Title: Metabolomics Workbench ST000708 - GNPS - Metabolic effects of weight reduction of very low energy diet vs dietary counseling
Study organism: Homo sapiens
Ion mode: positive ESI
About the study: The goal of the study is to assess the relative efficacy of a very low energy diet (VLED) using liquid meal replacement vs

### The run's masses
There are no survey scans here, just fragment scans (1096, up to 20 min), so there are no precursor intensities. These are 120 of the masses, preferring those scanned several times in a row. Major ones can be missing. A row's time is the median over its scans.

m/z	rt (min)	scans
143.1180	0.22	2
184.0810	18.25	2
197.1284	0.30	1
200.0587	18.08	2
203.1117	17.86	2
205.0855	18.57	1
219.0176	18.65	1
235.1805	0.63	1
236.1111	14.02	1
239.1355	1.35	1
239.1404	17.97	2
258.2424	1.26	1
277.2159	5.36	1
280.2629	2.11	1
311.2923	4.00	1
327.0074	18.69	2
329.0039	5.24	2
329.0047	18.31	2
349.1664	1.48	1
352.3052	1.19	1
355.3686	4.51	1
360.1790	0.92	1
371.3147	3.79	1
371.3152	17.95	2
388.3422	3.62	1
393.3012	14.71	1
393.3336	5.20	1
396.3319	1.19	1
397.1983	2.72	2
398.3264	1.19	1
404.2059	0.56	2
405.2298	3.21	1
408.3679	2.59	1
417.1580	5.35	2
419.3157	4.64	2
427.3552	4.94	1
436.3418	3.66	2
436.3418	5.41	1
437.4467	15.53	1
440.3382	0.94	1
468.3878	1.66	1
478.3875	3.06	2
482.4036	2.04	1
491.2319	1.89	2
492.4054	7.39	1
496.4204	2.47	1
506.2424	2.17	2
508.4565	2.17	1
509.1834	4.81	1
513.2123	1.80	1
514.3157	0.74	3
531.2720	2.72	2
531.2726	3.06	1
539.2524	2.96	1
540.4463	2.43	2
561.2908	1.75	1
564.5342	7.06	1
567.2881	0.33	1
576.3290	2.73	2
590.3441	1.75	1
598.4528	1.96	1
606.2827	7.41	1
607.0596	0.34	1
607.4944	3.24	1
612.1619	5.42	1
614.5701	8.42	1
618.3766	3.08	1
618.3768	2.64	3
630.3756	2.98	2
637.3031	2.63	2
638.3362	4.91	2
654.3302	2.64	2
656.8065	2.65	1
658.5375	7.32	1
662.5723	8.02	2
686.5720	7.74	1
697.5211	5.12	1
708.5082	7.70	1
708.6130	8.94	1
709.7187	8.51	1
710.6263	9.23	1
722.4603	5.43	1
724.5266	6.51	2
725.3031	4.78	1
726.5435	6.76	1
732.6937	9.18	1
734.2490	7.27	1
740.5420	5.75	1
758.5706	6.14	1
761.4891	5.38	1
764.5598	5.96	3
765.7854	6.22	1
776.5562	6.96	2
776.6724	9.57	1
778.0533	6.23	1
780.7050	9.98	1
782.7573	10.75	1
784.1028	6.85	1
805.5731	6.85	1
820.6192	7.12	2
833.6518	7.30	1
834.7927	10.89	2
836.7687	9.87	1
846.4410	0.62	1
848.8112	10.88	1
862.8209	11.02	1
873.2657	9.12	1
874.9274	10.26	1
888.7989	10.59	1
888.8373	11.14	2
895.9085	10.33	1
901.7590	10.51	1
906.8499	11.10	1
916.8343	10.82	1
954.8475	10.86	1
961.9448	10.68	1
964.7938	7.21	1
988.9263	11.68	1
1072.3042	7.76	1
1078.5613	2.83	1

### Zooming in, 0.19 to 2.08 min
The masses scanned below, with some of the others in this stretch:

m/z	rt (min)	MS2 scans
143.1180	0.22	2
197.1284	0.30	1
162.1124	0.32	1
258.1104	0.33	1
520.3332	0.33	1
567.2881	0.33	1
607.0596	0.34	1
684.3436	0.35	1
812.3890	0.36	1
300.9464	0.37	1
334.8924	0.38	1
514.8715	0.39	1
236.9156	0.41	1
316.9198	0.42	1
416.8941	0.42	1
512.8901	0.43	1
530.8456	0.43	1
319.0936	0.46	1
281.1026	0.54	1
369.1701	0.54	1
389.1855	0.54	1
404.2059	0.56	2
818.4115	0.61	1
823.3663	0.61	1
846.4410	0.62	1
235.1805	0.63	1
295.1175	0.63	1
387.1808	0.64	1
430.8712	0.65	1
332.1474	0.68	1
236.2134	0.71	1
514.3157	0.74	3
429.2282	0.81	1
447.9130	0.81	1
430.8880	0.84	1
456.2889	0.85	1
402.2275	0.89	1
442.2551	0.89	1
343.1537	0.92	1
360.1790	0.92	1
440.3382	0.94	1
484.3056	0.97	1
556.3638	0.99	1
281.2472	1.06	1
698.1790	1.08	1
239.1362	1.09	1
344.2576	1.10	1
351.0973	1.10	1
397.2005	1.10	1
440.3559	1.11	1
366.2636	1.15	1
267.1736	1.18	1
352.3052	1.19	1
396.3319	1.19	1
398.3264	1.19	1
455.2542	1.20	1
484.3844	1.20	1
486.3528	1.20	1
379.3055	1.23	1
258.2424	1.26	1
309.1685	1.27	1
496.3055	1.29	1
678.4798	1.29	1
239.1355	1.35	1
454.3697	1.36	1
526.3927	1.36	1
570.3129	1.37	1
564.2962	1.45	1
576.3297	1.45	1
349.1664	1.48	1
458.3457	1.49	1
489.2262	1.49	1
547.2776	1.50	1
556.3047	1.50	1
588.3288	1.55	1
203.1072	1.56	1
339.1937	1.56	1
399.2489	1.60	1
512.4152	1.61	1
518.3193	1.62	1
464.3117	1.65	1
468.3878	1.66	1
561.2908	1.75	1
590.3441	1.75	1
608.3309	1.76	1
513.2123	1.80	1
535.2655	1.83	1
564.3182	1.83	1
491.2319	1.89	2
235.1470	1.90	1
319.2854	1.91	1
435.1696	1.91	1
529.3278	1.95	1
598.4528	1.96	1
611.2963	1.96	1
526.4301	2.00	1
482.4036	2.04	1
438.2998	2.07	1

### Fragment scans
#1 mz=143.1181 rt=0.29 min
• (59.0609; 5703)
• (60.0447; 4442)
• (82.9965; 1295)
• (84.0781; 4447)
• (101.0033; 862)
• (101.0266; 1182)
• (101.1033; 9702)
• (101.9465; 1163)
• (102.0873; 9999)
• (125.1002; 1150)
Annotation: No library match. No confident formula. By mass alone: 60.0447 C2H6NO+, 59.0609 C2H7N2+.

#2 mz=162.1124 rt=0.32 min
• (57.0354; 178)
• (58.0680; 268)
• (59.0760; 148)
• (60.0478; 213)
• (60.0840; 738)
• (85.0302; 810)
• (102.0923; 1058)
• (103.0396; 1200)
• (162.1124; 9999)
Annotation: Composition C7H16NO3+; not identified further. A better scan would help confirm this.

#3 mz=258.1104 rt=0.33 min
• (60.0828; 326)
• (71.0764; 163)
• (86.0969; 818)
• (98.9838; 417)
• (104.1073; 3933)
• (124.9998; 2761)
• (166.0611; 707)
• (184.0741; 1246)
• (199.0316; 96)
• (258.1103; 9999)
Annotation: Neutral formula C8H20NO6P ([M+H]+); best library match Glycero-3-phosphocholine, SMILES C[N+](C)(C)CCOP(=O)([O-])OCC(O)CO. Compound class: Lipids and lipid-like molecules > Glycerophospholipids.
Fragment ions: 86.0969 = C5H12N+ | 98.9838 = H4O4P+ | 104.1073 = C5H14NO+ choline | 124.9998 = C2H6O4P+ | 184.0741 = C5H15NO4P+ phosphocholine head group | 258.1103 = precursor

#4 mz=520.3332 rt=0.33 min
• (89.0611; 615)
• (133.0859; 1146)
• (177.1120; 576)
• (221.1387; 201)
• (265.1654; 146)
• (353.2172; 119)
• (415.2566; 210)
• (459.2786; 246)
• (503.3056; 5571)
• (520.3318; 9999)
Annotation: [M+NH4]+ of C22H46O12, probably undecaethylene glycol, OCCOCCOCCOCCOCCOCCOCCOCCOCCOCCOCCO. Estimated probability 0.84. Likely class: Organooxygen compounds.
Fragment ions: 133.0859 = C6H13O3+ from *CCOCCOCCO | 177.1120 = C8H17O4+ from *CCOCCOCCOCCO | 459.2786 = C20H43O11+ from *OCCOCCOCCOCCOCCOCCOCCOCCOCCOCCO | 503.3056 = C22H47O12+ | 520.3318 = precursor
Ranked candidates for C22H46O12 [M+NH4]+: undecaethylene glycol, OCCOCCOCCOCCOCCOCCOCCOCCOCCOCCOCCO 0.84 | other 0.16

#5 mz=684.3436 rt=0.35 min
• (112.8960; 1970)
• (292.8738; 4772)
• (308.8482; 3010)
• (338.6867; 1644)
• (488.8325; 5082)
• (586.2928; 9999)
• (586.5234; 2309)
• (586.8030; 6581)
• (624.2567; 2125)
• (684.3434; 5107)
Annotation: Composition C30H54NO16+; not identified further. A better scan would help confirm this.

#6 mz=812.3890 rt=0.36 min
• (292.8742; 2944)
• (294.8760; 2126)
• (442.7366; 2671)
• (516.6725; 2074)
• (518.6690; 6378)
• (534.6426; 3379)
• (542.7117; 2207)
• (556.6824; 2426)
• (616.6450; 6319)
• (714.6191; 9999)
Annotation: Best ion formula, uncertain: C36H62NO19+. A better scan would help confirm this.

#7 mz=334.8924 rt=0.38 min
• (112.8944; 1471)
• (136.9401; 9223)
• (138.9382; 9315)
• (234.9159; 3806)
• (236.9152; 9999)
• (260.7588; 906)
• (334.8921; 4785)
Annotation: Likely inorganic or metal-containing ion. Estimated probability 0.80.

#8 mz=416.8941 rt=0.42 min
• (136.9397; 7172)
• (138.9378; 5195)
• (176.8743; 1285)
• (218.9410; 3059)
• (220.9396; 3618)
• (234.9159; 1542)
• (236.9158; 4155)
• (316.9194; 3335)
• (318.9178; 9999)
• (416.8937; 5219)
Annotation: Likely inorganic or metal-containing ion. Estimated probability 0.80.

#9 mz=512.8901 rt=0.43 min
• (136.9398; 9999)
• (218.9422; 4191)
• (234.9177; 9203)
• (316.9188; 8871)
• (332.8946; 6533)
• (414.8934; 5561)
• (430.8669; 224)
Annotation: Likely inorganic or metal-containing ion. Estimated probability 0.80.

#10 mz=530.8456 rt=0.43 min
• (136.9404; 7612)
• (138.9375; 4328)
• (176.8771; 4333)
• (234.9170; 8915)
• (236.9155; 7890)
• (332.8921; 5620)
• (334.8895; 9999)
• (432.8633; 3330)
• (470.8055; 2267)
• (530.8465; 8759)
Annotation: Likely inorganic or metal-containing ion. Estimated probability 0.80.

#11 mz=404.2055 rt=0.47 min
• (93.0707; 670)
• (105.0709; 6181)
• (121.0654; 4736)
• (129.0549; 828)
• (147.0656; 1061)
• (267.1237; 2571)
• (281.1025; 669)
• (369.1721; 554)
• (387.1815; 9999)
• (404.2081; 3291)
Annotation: C22H30NO6+; most likely C22H26O6 as [M+NH4]+. No structure assigned. Estimated probability 0.99.
Fragment ions: 93.0707 = C7H9+ | 105.0709 = C8H9+ | 121.0654 = C8H9O+ | 129.0549 = C6H9O3+ | 147.0656 = C6H11O4+ | 267.1237 = C14H19O5+ | 281.1025 = C14H17O6+ | 369.1721 = C22H25O5+ | 387.1815 = C22H27O6+ | 404.2081 = precursor
Ranked candidates for C22H26O6 [M+NH4]+: Cc1ccc(C2OC3COC(c4ccc(C)cc4)OC3C(C(O)CO)O2)cc1 0.47 | Cc1cccc(C2OC3COC(c4cccc(C)c4)OC3C(C(O)CO)O2)c1 0.06 | Cc1ccccc1C1OC2COC(c3ccccc3C)OC2C(C(O)CO)O1 0.05 | Cc1ccc(C2OCC(C3OC(c4ccc(C)cc4)OC3C(O)CO)O2)cc1 0.04 | other 0.38

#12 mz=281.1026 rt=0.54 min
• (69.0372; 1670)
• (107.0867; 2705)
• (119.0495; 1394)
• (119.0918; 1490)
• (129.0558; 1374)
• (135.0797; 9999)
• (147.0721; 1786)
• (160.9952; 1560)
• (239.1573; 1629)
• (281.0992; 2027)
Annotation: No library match. No confident formula. Losses from the precursor: C6H10O5 to 119.0495. By mass alone: 107.0867 C8H11+.

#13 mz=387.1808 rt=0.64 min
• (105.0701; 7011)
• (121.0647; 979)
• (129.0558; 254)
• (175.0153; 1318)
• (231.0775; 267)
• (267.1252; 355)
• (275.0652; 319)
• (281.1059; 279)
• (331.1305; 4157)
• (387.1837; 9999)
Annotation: Elutes with scan 11, and together they fit one molecule, C22H26O6, as [M+NH4]+ there and [M+H]+ here. Tentatively Cc1ccc(C2OC3COC(c4ccc(C)cc4)OC3C(C(O)CO)O2)cc1 (C22H26O6, [M+H]+). Estimated probability 0.51.
Fragment ions: 105.0701 = C8H9+ | 121.0647 = C8H9O+ | 387.1837 = precursor
Ranked candidates for C22H26O6 [M+H]+: Cc1ccc(C2OC3COC(c4ccc(C)cc4)OC3C(C(O)CO)O2)cc1 0.51 | Cc1ccc(C2OCC(C(O)C(O)C3COC(c4ccc(C)cc4)O3)O2)cc1 0.05 | other 0.44

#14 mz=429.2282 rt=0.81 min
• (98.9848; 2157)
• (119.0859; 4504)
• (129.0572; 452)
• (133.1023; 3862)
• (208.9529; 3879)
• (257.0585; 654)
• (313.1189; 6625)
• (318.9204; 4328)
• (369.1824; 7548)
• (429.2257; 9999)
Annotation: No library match. No confident formula. By mass alone: 133.1023 C10H13+, 119.0859 C9H11+.

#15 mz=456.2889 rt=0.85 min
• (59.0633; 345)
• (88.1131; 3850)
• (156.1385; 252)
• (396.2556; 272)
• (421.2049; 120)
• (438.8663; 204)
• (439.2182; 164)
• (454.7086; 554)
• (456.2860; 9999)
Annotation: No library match. Tentative formulas, best first: C31H38NO2+, score 0.32. By mass alone: 88.1131 C5H14N+.

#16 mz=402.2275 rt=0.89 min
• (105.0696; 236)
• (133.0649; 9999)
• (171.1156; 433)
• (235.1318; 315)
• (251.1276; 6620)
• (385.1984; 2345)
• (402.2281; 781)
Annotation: Best ion formula, uncertain: C23H32NO5+. Estimated probability 0.67.
Fragment ions: 133.0649 = C9H9O+ | 251.1276 = C14H19O4+ | 402.2281 = precursor

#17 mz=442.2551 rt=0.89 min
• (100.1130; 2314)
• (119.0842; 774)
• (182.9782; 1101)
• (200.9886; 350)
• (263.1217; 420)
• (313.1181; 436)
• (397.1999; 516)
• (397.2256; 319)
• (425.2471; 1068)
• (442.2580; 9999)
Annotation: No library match. No confident formula. Losses from the precursor: C2H7N to 397.1999. By mass alone: 100.1130 C6H14N+.

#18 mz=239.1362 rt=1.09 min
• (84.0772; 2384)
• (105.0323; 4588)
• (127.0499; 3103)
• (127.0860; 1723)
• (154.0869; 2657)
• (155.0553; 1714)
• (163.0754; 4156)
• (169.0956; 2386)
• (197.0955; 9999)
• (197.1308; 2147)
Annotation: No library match. No confident formula.

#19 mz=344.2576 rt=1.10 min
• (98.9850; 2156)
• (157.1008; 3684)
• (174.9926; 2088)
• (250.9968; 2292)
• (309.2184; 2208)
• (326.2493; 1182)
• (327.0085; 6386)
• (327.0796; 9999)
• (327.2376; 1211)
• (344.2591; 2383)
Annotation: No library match. No confident formula. Losses from the precursor: H2O to 326.2493. By mass alone: 157.1008 C12H13+.

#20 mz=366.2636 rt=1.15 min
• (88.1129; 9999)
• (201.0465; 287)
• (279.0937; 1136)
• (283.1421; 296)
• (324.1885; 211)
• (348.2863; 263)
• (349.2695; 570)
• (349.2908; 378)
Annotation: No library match. Tentative formulas, best first: C21H36NO4+, score 0.20. By mass alone: 88.1129 C5H14N+.

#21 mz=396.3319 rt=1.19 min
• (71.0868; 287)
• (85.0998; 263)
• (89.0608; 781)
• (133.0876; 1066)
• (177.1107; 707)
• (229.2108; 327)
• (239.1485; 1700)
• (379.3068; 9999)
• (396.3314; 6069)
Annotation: [M+NH4]+ of C20H42O6; a weak lead is 2-[2-[2-[2-(2-decoxyethoxy)ethoxy]ethoxy]ethoxy]ethanol, CCCCCCCCCCOCCOCCOCCOCCOCCO or something close to it. Estimated probability 0.50. Likely class: Organooxygen compounds.
Fragment ions: 89.0608 = C4H9O2+ | 239.1485 = C10H23O6+ | 379.3068 = C20H43O6+ | 396.3314 = precursor
Ranked candidates for C20H42O6 [M+NH4]+: 2-[2-[2-[2-(2-decoxyethoxy)ethoxy]ethoxy]ethoxy]ethanol, CCCCCCCCCCOCCOCCOCCOCCOCCO 0.35 | CC(C)CCCCCCCOCCOCCOCCOCCOCCO 0.11 | CCCCCCC(C)CCOCCOCCOCCOCCOCCO 0.05 | CCCCC(C)CCCCOCCOCCOCCOCCOCCO 0.05 | CCCCCCCC(C)COCCOCCOCCOCCOCCO 0.05 | other 0.39

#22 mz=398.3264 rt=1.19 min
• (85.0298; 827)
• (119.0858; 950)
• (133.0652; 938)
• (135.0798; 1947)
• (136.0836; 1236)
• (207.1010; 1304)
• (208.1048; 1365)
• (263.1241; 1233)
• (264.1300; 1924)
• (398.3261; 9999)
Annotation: [M+H]+ of CAR 16:1, C23H43NO4 (rule-based lipid annotation). The chain is known only by its carbons and double bonds.
Fragment ions: 119.0858 = C9H11+ | 133.0652 = C9H9O+ | 135.0798 = C9H11O+ | 207.1010 = C12H15O3+ | 398.3261 = precursor

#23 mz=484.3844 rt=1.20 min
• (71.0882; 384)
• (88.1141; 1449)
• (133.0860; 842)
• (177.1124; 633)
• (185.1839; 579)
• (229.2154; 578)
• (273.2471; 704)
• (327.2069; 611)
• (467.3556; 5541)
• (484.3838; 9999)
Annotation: [M+NH4]+ of C24H50O8; a weak lead is CCCCCCCCCCOCCOCCOCCOCCOCCOCCOCCO or something close to it. Estimated probability 0.54. Likely class: Organooxygen compounds.
Fragment ions: 133.0860 = C6H13O3+ | 177.1124 = C8H17O4+ | 229.2154 = C14H29O2+ | 467.3556 = C24H51O8+ | 484.3838 = precursor

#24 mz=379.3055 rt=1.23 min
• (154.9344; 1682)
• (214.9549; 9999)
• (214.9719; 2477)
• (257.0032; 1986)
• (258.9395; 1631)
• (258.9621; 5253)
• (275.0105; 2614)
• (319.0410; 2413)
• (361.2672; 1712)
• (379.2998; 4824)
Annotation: Elutes with scan 21, and together they fit one molecule, C20H42O6, as [M+NH4]+ there and [M+H]+ here. That would make the ion C20H43O6+.

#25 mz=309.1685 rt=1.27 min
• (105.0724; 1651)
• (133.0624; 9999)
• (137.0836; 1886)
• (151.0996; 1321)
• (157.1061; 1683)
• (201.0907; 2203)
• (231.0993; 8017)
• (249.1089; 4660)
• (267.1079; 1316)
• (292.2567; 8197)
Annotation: Best ion formula, uncertain: C17H25O5+. A better scan would help confirm this. Much of the strong signal is not assigned to this ion.

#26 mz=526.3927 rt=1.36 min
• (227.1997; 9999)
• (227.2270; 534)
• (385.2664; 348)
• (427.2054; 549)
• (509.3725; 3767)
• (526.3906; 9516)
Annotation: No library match. Tentative formulas, best first: C26H56NO9+, score 0.16.

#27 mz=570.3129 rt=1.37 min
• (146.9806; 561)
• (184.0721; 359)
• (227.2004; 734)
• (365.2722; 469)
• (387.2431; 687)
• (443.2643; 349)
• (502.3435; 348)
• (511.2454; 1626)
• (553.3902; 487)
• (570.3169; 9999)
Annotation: Best ion formula, uncertain: C27H50NNaO8P+.
Fragment ions: 227.2004 = C14H27O2+ | 365.2722 = C25H35NO+• | 511.2454 = C24H41NaO8P+ | 570.3169 = precursor

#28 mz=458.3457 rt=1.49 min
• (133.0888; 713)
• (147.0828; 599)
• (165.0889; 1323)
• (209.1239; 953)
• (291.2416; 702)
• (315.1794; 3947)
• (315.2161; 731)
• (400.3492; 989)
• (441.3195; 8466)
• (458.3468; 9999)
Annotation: C25H48NO6+; most likely C25H44O6 as [M+NH4]+. No structure assigned. Estimated probability 0.95. Likely class: Benzene and substituted derivatives.
Fragment ions: 315.1794 = C16H27O6+ | 315.2161 = C17H31O5+ | 441.3195 = C25H45O6+ | 458.3468 = precursor
Ranked candidates for C25H44O6 [M+NH4]+: CCCCCCC(C)(C)c1ccc(OCCOCCOCCOCCOCCO)cc1 0.50 | CCCCCCCCCc1ccc(OCCOCCOCCOCCOCCO)cc1 0.06 | CCC(C)CCC(CC)c1ccc(OCCOCCOCCOCCOCCO)cc1 0.04 | CCCCCC(C)(CC)c1ccc(OCCOCCOCCOCCOCCO)cc1 0.04 | other 0.36

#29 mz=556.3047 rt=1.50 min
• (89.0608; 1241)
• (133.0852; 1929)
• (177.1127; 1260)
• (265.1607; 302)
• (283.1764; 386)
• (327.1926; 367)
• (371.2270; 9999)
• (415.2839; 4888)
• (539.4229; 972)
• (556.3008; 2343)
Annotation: Best ion formula, uncertain: C28H47NO8P+.
Fragment ions: 371.2270 = C26H29NO+• | 415.2839 = C26H39O4+ | 556.3008 = precursor

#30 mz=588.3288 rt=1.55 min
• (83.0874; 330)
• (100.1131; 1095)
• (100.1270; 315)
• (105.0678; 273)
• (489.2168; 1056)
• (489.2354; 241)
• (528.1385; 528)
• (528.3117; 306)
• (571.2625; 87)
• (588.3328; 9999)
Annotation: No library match. No confident formula. Losses from the precursor: C2H4O2 to 528.3117. By mass alone: 100.1131 C6H14N+.

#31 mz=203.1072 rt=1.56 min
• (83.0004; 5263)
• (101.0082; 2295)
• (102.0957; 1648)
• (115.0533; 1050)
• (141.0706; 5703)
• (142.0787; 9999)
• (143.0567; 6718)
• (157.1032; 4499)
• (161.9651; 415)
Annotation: Best ion formula, uncertain: C13H15O2+. This spectrum alone may not be enough to confirm it.

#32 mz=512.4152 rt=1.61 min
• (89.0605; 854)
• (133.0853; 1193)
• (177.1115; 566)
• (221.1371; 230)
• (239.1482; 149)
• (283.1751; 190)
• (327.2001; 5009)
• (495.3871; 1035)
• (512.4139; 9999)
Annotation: C26H58NO8+; most likely C26H54O8 as [M+NH4]+. No structure assigned. Estimated probability 0.97. Likely class: Organooxygen compounds.
Fragment ions: 89.0605 = C4H9O2+ | 133.0853 = C6H13O3+ | 177.1115 = C8H17O4+ | 221.1371 = C10H21O5+ | 327.2001 = C14H31O8+ | 495.3871 = C26H55O8+ | 512.4139 = precursor
Ranked candidates for C26H54O8 [M+NH4]+: Dodecylheptaglycol, CCCCCCCCCCCCOCCOCCOCCOCCOCCOCCOCCO 0.18 | CCCCCCCCCCC(C)OCCOCCOCCOCCOCCOCCOCCO (in silico) 0.07 | CCCCCCCC(CCCC)OCCOCCOCCOCCOCCOCCOCCO 0.06 | other 0.69

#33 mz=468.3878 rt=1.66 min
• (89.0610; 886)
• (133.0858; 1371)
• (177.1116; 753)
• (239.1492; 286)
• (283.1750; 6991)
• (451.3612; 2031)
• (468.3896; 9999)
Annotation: C24H54NO7+; most likely C24H50O7 as [M+NH4]+. No structure assigned. Estimated probability 0.98. Likely class: Organooxygen compounds.
Fragment ions: 239.1492 = C10H23O6+ | 283.1750 = C12H27O7+ | 451.3612 = C24H51O7+ | 468.3896 = precursor
Ranked candidates for C24H50O7 [M+NH4]+: Hexaethylene glycol monododecyl ether, CCCCCCCCCCCCOCCOCCOCCOCCOCCOCCO 0.45 | CCCCCCCCCCC(C)OCCOCCOCCOCCOCCOCCO (in silico) 0.04 | CCCCCCCC(CCCC)OCCOCCOCCOCCOCCOCCO 0.03 | other 0.48

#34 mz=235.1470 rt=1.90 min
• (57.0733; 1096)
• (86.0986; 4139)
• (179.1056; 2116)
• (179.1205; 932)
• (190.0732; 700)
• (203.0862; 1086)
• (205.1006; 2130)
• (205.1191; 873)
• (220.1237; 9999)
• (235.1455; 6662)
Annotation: Best ion formula, uncertain: C18H19+. A better scan would help confirm this. Estimated probability 0.69.
Fragment ions: 205.1006 = C16H13+ | 220.1237 = C17H16+•

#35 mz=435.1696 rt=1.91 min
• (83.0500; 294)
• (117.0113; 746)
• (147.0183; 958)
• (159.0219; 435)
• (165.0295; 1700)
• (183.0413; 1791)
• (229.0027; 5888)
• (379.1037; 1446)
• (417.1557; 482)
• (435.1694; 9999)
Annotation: C19H33O7P2+; most likely C19H32O7P2 as [M+H]+. No structure assigned. Estimated probability 0.94. Likely class: Benzene and substituted derivatives.
Fragment ions: 83.0500 = C5H7O+ | 159.0219 = C6H8O3P+ | 229.0027 = C5H11O6P2+ | 435.1694 = precursor
Ranked candidates for C19H32O7P2 [M+H]+: CC(C)(C)c1ccc(OP2OCC(CO)(COP(O)O)CO2)c(C(C)(C)C)c1 (in silico) 0.20 | other 0.80

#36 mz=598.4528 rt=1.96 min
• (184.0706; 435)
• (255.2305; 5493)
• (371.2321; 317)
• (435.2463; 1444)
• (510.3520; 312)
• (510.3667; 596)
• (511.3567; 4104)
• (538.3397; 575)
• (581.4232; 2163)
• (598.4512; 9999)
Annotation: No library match. Tentative formulas, best first: C36H60N3O4+, score 0.25.

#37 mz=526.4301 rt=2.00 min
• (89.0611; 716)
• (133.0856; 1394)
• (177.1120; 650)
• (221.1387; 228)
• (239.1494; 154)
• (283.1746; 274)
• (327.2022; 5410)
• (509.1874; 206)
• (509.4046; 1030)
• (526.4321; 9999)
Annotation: C27H60NO8+; most likely C27H56O8 as [M+NH4]+. No structure assigned. Estimated probability 0.92. Likely class: Organooxygen compounds.
Fragment ions: 283.1746 = C12H27O7+ | 327.2022 = C14H31O8+ | 509.4046 = C27H57O8+ | 526.4321 = precursor

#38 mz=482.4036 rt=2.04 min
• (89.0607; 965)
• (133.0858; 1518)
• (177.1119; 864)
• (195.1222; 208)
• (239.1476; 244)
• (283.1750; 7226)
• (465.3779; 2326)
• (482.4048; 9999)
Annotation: C25H56NO7+; most likely C25H52O7 as [M+NH4]+. No structure assigned. Estimated probability 0.94. Likely class: Organooxygen compounds.
Fragment ions: 283.1750 = C12H27O7+ | 465.3779 = C25H53O7+ | 482.4048 = precursor
Ranked candidates for C25H52O7 [M+NH4]+: CCCCCCCCCCCCCOCCOCCOCCOCCOCCOCCO 0.22 | CCCCCCCCCCCC(C)OCCOCCOCCOCCOCCOCCO (in silico) 0.10 | other 0.68

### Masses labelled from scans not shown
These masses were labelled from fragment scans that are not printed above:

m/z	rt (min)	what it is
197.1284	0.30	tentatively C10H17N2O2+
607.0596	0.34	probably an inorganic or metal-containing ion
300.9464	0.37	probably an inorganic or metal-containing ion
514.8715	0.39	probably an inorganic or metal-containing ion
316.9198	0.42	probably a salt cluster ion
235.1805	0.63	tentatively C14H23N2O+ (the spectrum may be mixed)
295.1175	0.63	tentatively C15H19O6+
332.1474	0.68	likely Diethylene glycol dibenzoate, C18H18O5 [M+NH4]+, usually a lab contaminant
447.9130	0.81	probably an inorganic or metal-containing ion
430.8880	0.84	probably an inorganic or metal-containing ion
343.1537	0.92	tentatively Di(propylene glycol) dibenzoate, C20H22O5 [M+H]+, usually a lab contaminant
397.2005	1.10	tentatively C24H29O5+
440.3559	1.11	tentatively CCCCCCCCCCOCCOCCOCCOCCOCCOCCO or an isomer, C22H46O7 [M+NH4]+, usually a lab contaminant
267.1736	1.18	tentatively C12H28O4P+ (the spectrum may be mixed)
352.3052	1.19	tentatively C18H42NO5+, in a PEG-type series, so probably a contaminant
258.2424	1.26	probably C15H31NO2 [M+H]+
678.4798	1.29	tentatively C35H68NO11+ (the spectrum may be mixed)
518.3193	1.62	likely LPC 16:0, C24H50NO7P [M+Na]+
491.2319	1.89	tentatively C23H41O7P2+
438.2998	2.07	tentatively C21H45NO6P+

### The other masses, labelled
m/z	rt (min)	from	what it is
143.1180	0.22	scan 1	unassigned
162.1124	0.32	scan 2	probably C7H16NO3+
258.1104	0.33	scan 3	putatively Glycero-3-phosphocholine, C8H20NO6P [M+H]+
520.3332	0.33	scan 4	likely undecaethylene glycol, C22H46O12 [M+NH4]+, usually a lab contaminant
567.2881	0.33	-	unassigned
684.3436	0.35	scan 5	probably C30H54NO16+
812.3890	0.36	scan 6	tentatively C36H62NO19+
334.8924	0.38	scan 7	probably an inorganic or metal-containing ion
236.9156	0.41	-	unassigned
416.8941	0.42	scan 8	probably an inorganic or metal-containing ion
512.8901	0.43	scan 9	probably an inorganic or metal-containing ion
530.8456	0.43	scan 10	probably an inorganic or metal-containing ion
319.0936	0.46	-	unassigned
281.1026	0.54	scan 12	unassigned
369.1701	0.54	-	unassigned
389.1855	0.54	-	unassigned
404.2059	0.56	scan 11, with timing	probably [M+NH4]+ of the molecule that gives 387.1808 (C22H26O6)
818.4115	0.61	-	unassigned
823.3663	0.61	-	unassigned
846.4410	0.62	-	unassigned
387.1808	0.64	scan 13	tentatively Cc1ccc(C2OC3COC(c4ccc(C)cc4)OC3C(C(O)CO)O2)cc1, C22H26O6 [M+H]+
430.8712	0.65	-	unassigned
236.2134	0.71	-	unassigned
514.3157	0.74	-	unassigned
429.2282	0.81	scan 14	unassigned
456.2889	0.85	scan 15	unassigned
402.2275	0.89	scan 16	tentatively C23H32NO5+
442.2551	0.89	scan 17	unassigned
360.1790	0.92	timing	probably [M+NH4]+ of the molecule that gives 343.1537 (tentatively Di(propylene glycol) dibenzoate), usually a lab contaminant
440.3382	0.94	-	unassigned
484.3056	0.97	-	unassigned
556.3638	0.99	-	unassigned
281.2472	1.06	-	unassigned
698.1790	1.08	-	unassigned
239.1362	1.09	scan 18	unassigned
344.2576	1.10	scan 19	unassigned
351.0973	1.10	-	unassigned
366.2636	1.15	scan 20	unassigned
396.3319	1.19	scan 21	tentatively 2-[2-[2-[2-(2-decoxyethoxy)ethoxy]ethoxy]ethoxy]ethanol or an isomer, C20H42O6 [M+NH4]+, usually a lab contaminant
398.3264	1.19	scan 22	CAR 16:1, C23H43NO4 [M+H]+
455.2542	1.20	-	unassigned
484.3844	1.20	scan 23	tentatively CCCCCCCCCCOCCOCCOCCOCCOCCOCCOCCO or an isomer, C24H50O8 [M+NH4]+, usually a lab contaminant
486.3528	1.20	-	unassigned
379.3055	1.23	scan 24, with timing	probably [M+H]+ of the molecule that gives 396.3319 (C20H42O6), usually a lab contaminant
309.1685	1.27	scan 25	tentatively C17H25O5+ (the spectrum may be mixed)
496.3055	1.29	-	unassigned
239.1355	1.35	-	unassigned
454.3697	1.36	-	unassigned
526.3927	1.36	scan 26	unassigned
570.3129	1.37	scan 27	tentatively C27H50NNaO8P+
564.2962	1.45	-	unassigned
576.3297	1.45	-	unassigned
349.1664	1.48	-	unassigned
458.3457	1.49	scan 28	probably C25H44O6 [M+NH4]+
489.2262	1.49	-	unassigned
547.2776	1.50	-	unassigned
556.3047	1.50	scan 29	tentatively C28H47NO8P+
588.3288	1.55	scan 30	unassigned
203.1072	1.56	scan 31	tentatively C13H15O2+
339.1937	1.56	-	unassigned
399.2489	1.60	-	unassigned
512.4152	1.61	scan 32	probably C26H54O8 [M+NH4]+
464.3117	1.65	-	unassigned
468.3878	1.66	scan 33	probably C24H50O7 [M+NH4]+
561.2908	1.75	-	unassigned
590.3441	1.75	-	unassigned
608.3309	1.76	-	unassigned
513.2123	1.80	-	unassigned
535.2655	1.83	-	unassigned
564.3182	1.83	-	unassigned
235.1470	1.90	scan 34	tentatively C18H19+
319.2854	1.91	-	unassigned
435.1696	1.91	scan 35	probably C19H32O7P2 [M+H]+
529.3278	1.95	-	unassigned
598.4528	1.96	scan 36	unassigned
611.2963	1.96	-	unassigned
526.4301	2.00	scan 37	probably C27H56O8 [M+NH4]+
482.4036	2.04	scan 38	probably C25H52O7 [M+NH4]+

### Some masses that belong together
- At 0.64 min, 2 masses probably come from one molecule, tentatively Cc1ccc(C2OC3COC(c4ccc(C)cc4)OC3C(C(O)CO)O2)cc1 (C22H26O6): 387.1808 [M+H]+ and 404.2059 [M+NH4]+.
- At 0.92 min, 2 masses probably come from one molecule, tentatively Di(propylene glycol) dibenzoate (C20H22O5), usually a lab contaminant: 343.1537 [M+H]+ and 360.1790 [M+NH4]+.
- At 1.19 min, 2 masses probably come from one molecule, tentatively 2-[2-[2-[2-(2-decoxyethoxy)ethoxy]ethoxy]ethoxy]ethanol or an isomer (C20H42O6), usually a lab contaminant: 396.3319 [M+NH4]+ and 379.3055 [M+H]+.